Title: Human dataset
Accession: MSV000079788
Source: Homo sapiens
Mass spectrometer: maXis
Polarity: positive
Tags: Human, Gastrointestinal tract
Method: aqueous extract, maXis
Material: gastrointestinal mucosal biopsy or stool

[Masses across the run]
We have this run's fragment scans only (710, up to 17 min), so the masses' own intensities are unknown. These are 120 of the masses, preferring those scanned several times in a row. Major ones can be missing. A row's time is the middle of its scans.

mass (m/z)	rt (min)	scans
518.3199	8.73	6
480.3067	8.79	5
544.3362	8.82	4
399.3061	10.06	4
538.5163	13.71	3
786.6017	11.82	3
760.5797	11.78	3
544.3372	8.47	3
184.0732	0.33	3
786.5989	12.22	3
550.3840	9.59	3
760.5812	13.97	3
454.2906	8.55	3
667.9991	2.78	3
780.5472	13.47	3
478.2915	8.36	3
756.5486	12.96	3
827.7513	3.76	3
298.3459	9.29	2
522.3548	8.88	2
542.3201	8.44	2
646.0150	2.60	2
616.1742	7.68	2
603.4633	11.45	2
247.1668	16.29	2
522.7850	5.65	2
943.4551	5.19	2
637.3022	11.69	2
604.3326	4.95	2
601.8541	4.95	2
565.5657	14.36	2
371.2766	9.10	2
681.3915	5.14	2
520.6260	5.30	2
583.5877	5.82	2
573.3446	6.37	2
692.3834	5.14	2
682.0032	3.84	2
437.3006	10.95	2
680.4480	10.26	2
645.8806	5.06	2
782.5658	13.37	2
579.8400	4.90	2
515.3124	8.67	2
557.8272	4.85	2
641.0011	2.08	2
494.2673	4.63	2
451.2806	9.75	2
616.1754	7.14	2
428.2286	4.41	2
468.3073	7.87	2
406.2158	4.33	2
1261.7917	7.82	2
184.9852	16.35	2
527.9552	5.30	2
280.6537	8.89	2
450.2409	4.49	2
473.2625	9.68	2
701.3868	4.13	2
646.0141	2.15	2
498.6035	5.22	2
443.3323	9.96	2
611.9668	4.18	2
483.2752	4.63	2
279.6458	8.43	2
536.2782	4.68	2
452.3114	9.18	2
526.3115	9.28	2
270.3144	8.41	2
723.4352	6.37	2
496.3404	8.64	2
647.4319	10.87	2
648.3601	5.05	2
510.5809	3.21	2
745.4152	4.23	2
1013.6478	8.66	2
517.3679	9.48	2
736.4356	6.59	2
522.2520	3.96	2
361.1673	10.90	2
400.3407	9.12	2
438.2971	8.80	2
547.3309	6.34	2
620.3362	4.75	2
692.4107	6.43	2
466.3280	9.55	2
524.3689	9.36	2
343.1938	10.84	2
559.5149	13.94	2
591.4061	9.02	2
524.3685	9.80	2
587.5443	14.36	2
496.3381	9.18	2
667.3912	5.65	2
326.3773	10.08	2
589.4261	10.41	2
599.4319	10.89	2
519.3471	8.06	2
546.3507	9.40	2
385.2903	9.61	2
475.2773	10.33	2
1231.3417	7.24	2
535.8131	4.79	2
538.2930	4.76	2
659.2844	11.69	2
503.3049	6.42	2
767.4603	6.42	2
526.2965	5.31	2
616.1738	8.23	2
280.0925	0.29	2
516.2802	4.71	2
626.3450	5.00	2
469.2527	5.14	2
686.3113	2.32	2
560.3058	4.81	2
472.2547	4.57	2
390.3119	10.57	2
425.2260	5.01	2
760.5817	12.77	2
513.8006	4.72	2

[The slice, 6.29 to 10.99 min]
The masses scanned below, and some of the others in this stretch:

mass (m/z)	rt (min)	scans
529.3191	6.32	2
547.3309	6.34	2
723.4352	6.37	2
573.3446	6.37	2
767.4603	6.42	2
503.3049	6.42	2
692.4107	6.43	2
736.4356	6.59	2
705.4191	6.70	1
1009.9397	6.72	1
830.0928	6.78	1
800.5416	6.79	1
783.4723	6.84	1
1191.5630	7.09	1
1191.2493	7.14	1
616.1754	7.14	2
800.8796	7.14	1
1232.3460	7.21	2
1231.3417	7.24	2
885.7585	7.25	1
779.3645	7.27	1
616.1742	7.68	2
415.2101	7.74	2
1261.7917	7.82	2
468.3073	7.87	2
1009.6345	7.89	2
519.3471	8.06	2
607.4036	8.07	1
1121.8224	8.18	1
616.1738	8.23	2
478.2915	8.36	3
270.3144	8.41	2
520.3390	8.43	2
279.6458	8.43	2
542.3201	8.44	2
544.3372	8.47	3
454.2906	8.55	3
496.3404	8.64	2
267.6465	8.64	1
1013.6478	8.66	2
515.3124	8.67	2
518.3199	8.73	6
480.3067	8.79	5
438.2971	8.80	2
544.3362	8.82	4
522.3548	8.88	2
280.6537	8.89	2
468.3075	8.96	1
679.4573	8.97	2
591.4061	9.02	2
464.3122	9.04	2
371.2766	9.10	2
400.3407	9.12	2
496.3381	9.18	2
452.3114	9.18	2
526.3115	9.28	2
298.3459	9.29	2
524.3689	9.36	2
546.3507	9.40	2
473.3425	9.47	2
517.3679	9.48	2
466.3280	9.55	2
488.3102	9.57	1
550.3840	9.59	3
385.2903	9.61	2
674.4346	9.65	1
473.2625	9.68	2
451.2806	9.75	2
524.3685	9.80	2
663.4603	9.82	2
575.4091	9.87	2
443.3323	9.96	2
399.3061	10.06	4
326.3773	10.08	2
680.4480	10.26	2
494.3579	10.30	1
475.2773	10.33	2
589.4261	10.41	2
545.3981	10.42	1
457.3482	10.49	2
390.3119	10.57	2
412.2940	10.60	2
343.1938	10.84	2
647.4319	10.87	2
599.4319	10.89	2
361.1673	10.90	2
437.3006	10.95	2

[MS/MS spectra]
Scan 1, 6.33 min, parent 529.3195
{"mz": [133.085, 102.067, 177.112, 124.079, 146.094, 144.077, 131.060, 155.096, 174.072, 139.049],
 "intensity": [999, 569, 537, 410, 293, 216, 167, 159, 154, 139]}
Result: Tentative composition C24H49O12+. This ion alone may not settle the call.
Peak formulas, by exact mass: 133.085 = C6H13O3+ | 177.112 = C8H17O4+

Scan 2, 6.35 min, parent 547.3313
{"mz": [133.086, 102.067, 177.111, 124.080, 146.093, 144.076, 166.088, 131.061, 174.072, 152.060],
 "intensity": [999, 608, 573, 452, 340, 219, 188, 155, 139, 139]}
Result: [M+H]+ of C24H50O13; best candidate, uncertain: dodecaethylene glycol, OCCOCCOCCOCCOCCOCCOCCOCCOCCOCCOCCOCCO.
Possible structures for C24H50O13 [M+H]+ (probability): dodecaethylene glycol, OCCOCCOCCOCCOCCOCCOCCOCCOCCOCCOCCOCCO 0.68 | not listed 0.32
Peak formulas, by exact mass: 133.086 = C6H13O3+ | 177.111 = C8H17O4+

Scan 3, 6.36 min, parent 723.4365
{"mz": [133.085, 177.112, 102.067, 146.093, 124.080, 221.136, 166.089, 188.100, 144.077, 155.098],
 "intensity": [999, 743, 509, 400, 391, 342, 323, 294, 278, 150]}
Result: [M+H]+ of C32H66O17; probably HO-PEG16-OH, OCCOCCOCCOCCOCCOCCOCCOCCOCCOCCOCCOCCOCCOCCOCCOCCO or a near isomer.
Possible structures for C32H66O17 [M+H]+ (probability): HO-PEG16-OH, OCCOCCOCCOCCOCCOCCOCCOCCOCCOCCOCCOCCOCCOCCOCCOCCO 0.44 | not listed 0.56
Peak formulas, by exact mass: 133.085 = C6H13O3+ | 177.112 = C8H17O4+ | 221.136 = C10H21O5+

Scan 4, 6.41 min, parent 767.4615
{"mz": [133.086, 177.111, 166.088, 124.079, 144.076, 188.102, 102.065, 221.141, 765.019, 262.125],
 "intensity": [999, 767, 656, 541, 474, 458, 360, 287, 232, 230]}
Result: By mass alone: 102.065 C3H8N3O+.

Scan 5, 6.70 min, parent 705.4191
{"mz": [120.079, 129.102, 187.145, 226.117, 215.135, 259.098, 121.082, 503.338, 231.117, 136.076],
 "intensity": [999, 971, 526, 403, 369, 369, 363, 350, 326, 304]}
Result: No annotation.

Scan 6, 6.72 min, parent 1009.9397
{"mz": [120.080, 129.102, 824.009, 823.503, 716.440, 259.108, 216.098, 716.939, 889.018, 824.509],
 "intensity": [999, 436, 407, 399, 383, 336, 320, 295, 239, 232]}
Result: By mass alone: 120.080 C8H10N+.

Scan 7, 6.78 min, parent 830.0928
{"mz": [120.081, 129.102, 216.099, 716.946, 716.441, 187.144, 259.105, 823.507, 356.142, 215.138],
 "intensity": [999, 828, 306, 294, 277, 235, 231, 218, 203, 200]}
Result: By mass alone: 120.081 C8H10N+.

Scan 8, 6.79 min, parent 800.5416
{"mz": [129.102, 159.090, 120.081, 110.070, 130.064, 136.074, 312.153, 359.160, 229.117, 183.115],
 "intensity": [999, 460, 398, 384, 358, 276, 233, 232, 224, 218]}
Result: By mass alone: 120.081 C8H10N+.

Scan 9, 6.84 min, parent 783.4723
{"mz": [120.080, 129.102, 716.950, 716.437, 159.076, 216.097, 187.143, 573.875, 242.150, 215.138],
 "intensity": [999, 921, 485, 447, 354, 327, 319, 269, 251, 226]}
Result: By mass alone: 120.080 C8H10N+.

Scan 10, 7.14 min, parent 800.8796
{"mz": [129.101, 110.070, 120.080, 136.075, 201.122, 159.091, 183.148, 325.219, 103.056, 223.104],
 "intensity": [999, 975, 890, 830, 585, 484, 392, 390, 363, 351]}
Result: Unassigned.

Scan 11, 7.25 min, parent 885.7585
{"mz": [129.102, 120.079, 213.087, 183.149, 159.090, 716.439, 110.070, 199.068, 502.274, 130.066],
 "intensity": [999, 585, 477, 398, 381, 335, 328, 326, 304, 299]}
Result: Not annotated.

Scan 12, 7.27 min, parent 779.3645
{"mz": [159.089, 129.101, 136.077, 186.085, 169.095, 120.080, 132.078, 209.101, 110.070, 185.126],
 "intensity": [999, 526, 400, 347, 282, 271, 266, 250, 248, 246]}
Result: Not annotated.

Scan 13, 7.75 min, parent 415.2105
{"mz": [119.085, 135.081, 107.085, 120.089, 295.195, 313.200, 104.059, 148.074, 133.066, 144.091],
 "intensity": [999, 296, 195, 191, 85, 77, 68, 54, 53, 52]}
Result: Likely formula C24H30O6 ([M+H]+, ion C24H31O6+).
Peak formulas, by exact mass: 107.085 = C8H11+ | 119.085 = C9H11+ | 133.066 = C9H9O+ | 135.081 = C9H11O+

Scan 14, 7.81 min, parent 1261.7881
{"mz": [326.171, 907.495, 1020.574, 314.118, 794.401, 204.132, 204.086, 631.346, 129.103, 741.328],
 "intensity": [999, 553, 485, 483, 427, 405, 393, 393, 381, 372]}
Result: Unassigned.

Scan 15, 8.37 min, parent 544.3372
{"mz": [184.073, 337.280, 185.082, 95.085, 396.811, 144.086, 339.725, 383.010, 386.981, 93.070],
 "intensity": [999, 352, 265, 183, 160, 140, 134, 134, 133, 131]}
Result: Likely formula C28H50NO7P ([M+H]+, ion C28H51NO7P+).

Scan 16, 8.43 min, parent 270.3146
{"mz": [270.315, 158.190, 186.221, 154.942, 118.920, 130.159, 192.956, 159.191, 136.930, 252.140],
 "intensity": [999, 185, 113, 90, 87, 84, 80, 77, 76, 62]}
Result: Ion formula C18H40N+; adduct and structure open. May be an in-source fragment.

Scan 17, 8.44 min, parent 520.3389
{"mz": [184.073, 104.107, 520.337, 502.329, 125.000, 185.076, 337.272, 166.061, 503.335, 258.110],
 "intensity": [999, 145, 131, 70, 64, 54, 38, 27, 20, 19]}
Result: [M+H]+ of LPC 18:2, C26H50NO7P (rule-based lipid annotation).
Peak formulas, by exact mass: 104.107 = C5H14NO+ | 125.000 = C2H6O4P+ | 184.073 = C5H15NO4P+ | 502.329 = C26H49NO6P+ (H2O lost) | 520.337 = C26H51NO7P+ (precursor)

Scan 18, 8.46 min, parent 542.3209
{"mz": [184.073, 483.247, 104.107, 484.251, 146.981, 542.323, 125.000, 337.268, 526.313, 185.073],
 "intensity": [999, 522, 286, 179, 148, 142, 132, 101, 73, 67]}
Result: Elutes with scan 17, and together they fit one molecule, C26H50NO7P, as [M+H]+ there and [M+Na]+ here. The ion is then C26H50NNaO7P+.
Peak formulas, by exact mass: 104.107 = C5H14NO+ | 146.981 = C2H5NaO4P+ | 337.268 = C19H38NaO3+ | 483.247 = C23H41NaO7P+ (C3H9N lost) | 542.323 = C26H50NNaO7P+ (precursor)

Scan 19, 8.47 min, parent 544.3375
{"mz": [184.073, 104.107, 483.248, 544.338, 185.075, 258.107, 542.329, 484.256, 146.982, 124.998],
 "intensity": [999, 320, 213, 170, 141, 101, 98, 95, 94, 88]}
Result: Likely formula C28H50NO7P ([M+H]+, ion C28H51NO7P+). Class: Glycerophospholipids.
Peak formulas, by exact mass: 104.107 = C5H14NO+ | 124.998 = C2H6O4P+ | 184.073 = C5H15NO4P+ | 544.338 = C28H51NO7P+ (precursor)

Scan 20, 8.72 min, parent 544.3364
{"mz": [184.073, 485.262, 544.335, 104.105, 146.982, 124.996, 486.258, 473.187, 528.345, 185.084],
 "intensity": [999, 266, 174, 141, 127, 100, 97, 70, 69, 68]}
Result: Tentative composition C28H51NO7P+. Class: Glycerophospholipids.
Peak formulas, by exact mass: 184.073 = C5H15NO4P+ | 485.262 = C25H42O7P+ (C3H9N lost) | 486.258 = C24H41NO7P+ (C4H10 lost) | 544.335 = C28H51NO7P+ (precursor)

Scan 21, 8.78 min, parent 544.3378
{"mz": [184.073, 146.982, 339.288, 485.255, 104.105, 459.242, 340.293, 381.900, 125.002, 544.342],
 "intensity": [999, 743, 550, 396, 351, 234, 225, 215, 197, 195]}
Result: Ion formula C26H52NNaO7P+; adduct and structure open. This scan alone may not settle the call.

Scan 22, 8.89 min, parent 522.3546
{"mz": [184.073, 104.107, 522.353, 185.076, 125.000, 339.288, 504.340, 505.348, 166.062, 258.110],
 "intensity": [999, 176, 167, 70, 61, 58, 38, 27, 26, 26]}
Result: Fragments are those of a lysophosphatidylcholine. Mass fits LPC 18:1, C26H52NO7P, as [M+H]+.
Peak formulas, by exact mass: 104.107 = C5H14NO+ | 125.000 = C2H6O4P+ | 184.073 = C5H15NO4P+ | 339.288 = C21H39O3+ | 522.353 = C26H53NO7P+ (precursor)

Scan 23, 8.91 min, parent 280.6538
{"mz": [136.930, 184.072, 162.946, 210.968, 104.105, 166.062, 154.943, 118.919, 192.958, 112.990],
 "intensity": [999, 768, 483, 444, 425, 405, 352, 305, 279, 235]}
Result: Likely inorganic or metal-containing ion.

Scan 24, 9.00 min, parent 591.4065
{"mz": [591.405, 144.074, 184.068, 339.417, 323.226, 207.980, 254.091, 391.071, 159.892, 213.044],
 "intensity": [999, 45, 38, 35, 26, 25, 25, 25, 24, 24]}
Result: Tentative composition C29H60NaO10+. This ion alone may not settle the call.

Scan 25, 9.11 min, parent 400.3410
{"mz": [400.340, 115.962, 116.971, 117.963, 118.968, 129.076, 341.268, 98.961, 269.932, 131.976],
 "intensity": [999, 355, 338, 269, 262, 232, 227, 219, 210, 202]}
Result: Tentative composition C23H46NO4+. Some main peaks are unassigned, so the spectrum may be mixed.

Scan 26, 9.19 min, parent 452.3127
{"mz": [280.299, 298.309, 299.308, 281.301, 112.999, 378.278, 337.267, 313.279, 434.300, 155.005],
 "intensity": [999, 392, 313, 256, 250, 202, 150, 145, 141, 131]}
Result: Tentative composition C22H47NO6P+.
Peak formulas, by exact mass: 112.999 = CH6O4P+ | 280.299 = C19H38N+ | 298.309 = C19H40NO+ | 378.278 = C19H41NO4P+ (C3H6O2 lost) | 434.300 = C22H45NO5P+ (H2O lost)

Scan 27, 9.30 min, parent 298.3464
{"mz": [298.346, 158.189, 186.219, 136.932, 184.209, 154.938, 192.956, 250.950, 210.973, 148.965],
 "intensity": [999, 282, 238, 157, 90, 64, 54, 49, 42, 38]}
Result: Ion formula C20H44N+; adduct and structure open.

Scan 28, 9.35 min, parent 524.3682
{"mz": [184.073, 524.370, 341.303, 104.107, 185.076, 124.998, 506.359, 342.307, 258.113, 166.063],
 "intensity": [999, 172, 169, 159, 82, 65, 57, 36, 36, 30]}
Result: Fragments are those of a lysophosphatidylcholine. Mass fits LPC 18:0, C26H54NO7P, as [M+H]+.
Peak formulas, by exact mass: 104.107 = C5H14NO+ | 184.073 = C5H15NO4P+ | 341.303 = C21H41O3+ | 506.359 = C26H53NO6P+ (H2O lost) | 524.370 = C26H55NO7P+ (precursor)

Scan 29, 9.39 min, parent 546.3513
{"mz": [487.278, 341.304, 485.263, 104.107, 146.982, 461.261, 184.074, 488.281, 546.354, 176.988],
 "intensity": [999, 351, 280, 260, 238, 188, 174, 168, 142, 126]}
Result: Appears at about the same time as scan 28, and the two masses fit one molecule, C26H54NO7P, as [M+H]+ there and [M+Na]+ here. Probably LPC 18:0, C26H54NO7P, as [M+Na]+.
Peak formulas, by exact mass: 104.107 = C5H14NO+ | 341.304 = C21H41O3+ | 461.261 = C21H43NaO7P+ (C5H11N lost) | 487.278 = C23H45NaO7P+ (C3H9N lost) | 546.354 = C26H54NNaO7P+ (precursor)

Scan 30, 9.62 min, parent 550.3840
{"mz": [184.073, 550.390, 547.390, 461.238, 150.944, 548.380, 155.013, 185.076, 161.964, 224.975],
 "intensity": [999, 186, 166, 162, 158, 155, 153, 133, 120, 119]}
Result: Tentative composition C28H57NO7P+. Some main peaks are unassigned, so the spectrum may be mixed.

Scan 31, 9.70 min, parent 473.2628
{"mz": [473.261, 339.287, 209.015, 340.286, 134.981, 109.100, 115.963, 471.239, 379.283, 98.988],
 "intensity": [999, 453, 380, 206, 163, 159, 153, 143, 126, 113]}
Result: Ion formula C22H43NaO7P+; adduct and structure open. This scan alone may not settle the call.

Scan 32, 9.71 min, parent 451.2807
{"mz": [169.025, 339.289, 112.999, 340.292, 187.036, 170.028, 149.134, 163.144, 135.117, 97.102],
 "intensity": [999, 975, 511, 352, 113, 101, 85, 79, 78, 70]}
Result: [M+H]+ of C22H43O7P; a weak lead is CCCCCCCCC=CCCCCCCCC(=O)OCC(O)COP(=O)(O)OC or something close to it. Class: Glycerophospholipids.
Peak formulas, by exact mass: 97.102 = C7H13+ | 112.999 = CH6O4P+ | 135.117 = C10H15+ | 169.025 = C4H10O5P+ | 187.036 = C4H12O6P+ | 339.289 = C21H39O3+

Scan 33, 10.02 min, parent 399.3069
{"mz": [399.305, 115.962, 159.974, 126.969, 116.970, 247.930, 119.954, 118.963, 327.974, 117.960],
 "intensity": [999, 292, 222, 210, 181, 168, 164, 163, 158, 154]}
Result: Tentative composition C21H44NaO5+. This ion alone may not settle the call. Some main peaks are unassigned, so the spectrum may be mixed.

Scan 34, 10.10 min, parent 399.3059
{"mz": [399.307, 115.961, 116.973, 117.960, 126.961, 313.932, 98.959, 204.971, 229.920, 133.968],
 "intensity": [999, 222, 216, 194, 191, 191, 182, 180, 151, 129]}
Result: Tentative composition C21H44NaO5+. This ion alone may not settle the call. Some main peaks are unassigned, so the spectrum may be mixed.

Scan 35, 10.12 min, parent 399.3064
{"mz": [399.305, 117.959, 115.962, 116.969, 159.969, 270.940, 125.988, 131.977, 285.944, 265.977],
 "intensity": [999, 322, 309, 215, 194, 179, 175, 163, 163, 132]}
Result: Tentative composition C21H44NaO5+. This ion alone may not settle the call. Some main peaks are unassigned, so the spectrum may be mixed.

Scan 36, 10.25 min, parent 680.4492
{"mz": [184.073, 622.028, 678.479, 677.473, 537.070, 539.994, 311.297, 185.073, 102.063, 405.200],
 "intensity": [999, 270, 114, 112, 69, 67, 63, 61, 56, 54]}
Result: Tentative composition C34H67NO10P+. Class: Glycerophospholipids.
Peak formulas, by exact mass: 184.073 = C5H15NO4P+ | 405.200 = C19H34O7P+

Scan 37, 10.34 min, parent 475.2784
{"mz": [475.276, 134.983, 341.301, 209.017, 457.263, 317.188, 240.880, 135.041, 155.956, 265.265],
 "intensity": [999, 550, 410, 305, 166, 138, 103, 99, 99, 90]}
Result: Likely formula C22H45O7P ([M+Na]+, ion C22H45NaO7P+).

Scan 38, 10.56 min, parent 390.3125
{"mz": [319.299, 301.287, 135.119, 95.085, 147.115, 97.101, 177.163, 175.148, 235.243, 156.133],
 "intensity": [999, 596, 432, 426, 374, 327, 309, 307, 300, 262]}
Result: By mass alone: 97.101 C7H13+, 95.085 C7H11+.

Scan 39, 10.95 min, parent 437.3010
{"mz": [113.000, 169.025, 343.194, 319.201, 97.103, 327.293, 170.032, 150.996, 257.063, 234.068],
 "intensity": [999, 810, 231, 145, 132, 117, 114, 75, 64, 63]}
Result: Tentative composition C22H46O6P+.
Possible structures for C22H45O6P [M+H]+ (probability): 2-[2-[(Z)-octadec-9-enoxy]ethoxy]ethyl dihydrogen phosphate, CCCCCCCCC=CCCCCCCCCOCCOCCOP(=O)(O)O 0.08 | CCCCCCCCC=CCCCCCCCCOC(C(CO)OC)P(=O)(O)O 0.06 | not listed 0.86
Peak formulas, by exact mass: 113.000 = CH6O4P+ | 169.025 = C4H10O5P+ | 319.201 = C16H32O4P+

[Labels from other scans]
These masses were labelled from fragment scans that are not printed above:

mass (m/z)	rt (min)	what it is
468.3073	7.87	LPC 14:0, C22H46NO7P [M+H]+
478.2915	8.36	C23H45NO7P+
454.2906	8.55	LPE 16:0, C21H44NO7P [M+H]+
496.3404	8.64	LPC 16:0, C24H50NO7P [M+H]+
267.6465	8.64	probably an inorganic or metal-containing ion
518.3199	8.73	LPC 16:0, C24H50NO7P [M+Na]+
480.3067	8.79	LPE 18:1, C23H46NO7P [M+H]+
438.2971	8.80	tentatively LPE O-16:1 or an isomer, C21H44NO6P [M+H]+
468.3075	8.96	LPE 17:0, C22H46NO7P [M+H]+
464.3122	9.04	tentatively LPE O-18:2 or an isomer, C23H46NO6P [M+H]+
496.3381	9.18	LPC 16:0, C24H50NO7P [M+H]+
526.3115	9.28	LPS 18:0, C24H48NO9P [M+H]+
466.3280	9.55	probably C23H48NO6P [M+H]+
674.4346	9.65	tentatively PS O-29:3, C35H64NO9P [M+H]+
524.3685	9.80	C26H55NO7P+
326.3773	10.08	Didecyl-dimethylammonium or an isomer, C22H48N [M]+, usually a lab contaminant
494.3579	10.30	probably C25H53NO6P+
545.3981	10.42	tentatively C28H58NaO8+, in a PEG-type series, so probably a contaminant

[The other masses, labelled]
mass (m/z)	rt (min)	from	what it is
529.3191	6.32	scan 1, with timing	probably [M+H-H2O]+ of the molecule that gives 547.3309 (tentatively dodecaethylene glycol), usually a lab contaminant
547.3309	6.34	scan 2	tentatively dodecaethylene glycol, C24H50O13 [M+H]+, usually a lab contaminant
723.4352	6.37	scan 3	likely HO-PEG16-OH or an isomer, C32H66O17 [M+H]+, usually a lab contaminant
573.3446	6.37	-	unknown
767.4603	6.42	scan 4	unknown
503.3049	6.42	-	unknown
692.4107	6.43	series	likely an ethoxylated polymer, one of a series with steps of C2H4O
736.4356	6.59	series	likely an ethoxylated polymer, one of a series with steps of C2H4O
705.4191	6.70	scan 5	unknown
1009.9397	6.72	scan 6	unknown
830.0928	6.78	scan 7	unknown
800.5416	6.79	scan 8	unknown
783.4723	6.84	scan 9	unknown
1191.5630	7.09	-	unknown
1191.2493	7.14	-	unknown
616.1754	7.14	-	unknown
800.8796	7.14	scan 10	unknown
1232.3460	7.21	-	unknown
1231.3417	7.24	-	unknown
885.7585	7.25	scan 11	unknown
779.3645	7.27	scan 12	unknown
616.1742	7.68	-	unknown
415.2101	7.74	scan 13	probably C24H30O6 [M+H]+
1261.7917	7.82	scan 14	unknown
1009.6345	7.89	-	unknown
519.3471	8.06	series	likely an ethoxylated polymer, one of a series with steps of C2H4O
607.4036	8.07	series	likely an ethoxylated polymer, one of a series with steps of C2H4O
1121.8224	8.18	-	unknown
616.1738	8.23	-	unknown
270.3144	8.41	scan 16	probably C18H40N+
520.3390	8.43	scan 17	LPC 18:2, C26H50NO7P [M+H]+
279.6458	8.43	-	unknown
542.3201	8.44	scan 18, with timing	probably [M+Na]+ of the molecule that gives 520.3390 (LPC 18:2)
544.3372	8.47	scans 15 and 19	probably C28H50NO7P [M+H]+
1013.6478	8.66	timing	probably [2M+Na]+ of the molecule that gives 496.3404 (LPC 16:0)
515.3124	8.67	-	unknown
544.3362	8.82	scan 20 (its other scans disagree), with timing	tentatively C28H51NO7P+, though it may just be [M+Na]+ of the molecule that gives 522.3548 (LPC 18:1)
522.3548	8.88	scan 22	LPC 18:1, C26H52NO7P [M+H]+
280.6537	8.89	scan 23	probably an inorganic or metal-containing ion
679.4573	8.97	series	likely an ethoxylated polymer, one of a series with steps of C2H4O
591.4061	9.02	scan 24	tentatively C29H60NaO10+, in a PEG-type series, so probably a contaminant
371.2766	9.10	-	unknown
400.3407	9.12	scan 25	tentatively C23H46NO4+ (the spectrum may be mixed)
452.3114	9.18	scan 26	tentatively C22H47NO6P+
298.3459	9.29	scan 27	probably C20H44N+
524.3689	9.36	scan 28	LPC 18:0, C26H54NO7P [M+H]+
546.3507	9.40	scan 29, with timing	probably [M+Na]+ of the molecule that gives 524.3689 (LPC 18:0)
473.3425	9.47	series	likely an ethoxylated polymer, one of a series with steps of C2H4O
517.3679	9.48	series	likely an ethoxylated polymer, one of a series with steps of C2H4O
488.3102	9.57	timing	probably [M+Na]+ of the molecule that gives 466.3280 (C23H48NO6P)
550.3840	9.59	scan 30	tentatively C28H57NO7P+ (the spectrum may be mixed)
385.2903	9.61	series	likely an ethoxylated polymer, one of a series with steps of C2H4O
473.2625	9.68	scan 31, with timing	probably [M+Na]+ of the molecule that gives 451.2806 (tentatively CCCCCCCCC=CCCCCCCCC(=O)OCC(O)COP(=O)(O)OC or an isomer)
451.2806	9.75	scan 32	tentatively CCCCCCCCC=CCCCCCCCC(=O)OCC(O)COP(=O)(O)OC or an isomer, C22H43O7P [M+H]+
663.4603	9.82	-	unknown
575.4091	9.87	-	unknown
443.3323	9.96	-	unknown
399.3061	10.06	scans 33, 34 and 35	tentatively C21H44NaO5+ (the spectrum may be mixed)
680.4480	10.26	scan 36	tentatively C34H67NO10P+
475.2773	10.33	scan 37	probably C22H45O7P [M+Na]+
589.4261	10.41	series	likely an ethoxylated polymer, one of a series with steps of C2H4O
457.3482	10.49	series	likely an ethoxylated polymer, one of a series with steps of C2H4O
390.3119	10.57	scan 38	unknown
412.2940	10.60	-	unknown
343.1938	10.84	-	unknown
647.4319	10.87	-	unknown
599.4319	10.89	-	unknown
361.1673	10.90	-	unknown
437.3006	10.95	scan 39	tentatively C22H46O6P+

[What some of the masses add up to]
- At 6.34 min, 2 masses probably come from one molecule, tentatively dodecaethylene glycol (C24H50O13), usually a lab contaminant: 547.3309 [M+H]+ and 529.3191 [M+H-H2O]+.
- At 8.43 min, 2 masses probably come from one molecule, LPC 18:2 (C26H50NO7P): 520.3390 [M+H]+ and 542.3201 [M+Na]+.
- At 8.64 min, 2 masses probably come from one molecule, LPC 16:0 (C24H50NO7P): 496.3404 [M+H]+ and 1013.6478 [2M+Na]+.
- At 9.36 min, 2 masses probably come from one molecule, LPC 18:0 (C26H54NO7P): 524.3689 [M+H]+ and 546.3507 [M+Na]+.
- At 9.55 min, 2 masses probably come from one molecule, C23H48NO6P: 466.3280 [M+H]+ and 488.3102 [M+Na]+.
- At 9.75 min, 2 masses probably come from one molecule, tentatively CCCCCCCCC=CCCCCCCCC(=O)OCC(O)COP(=O)(O)OC or an isomer (C22H43O7P): 451.2806 [M+H]+ and 473.2625 [M+Na]+.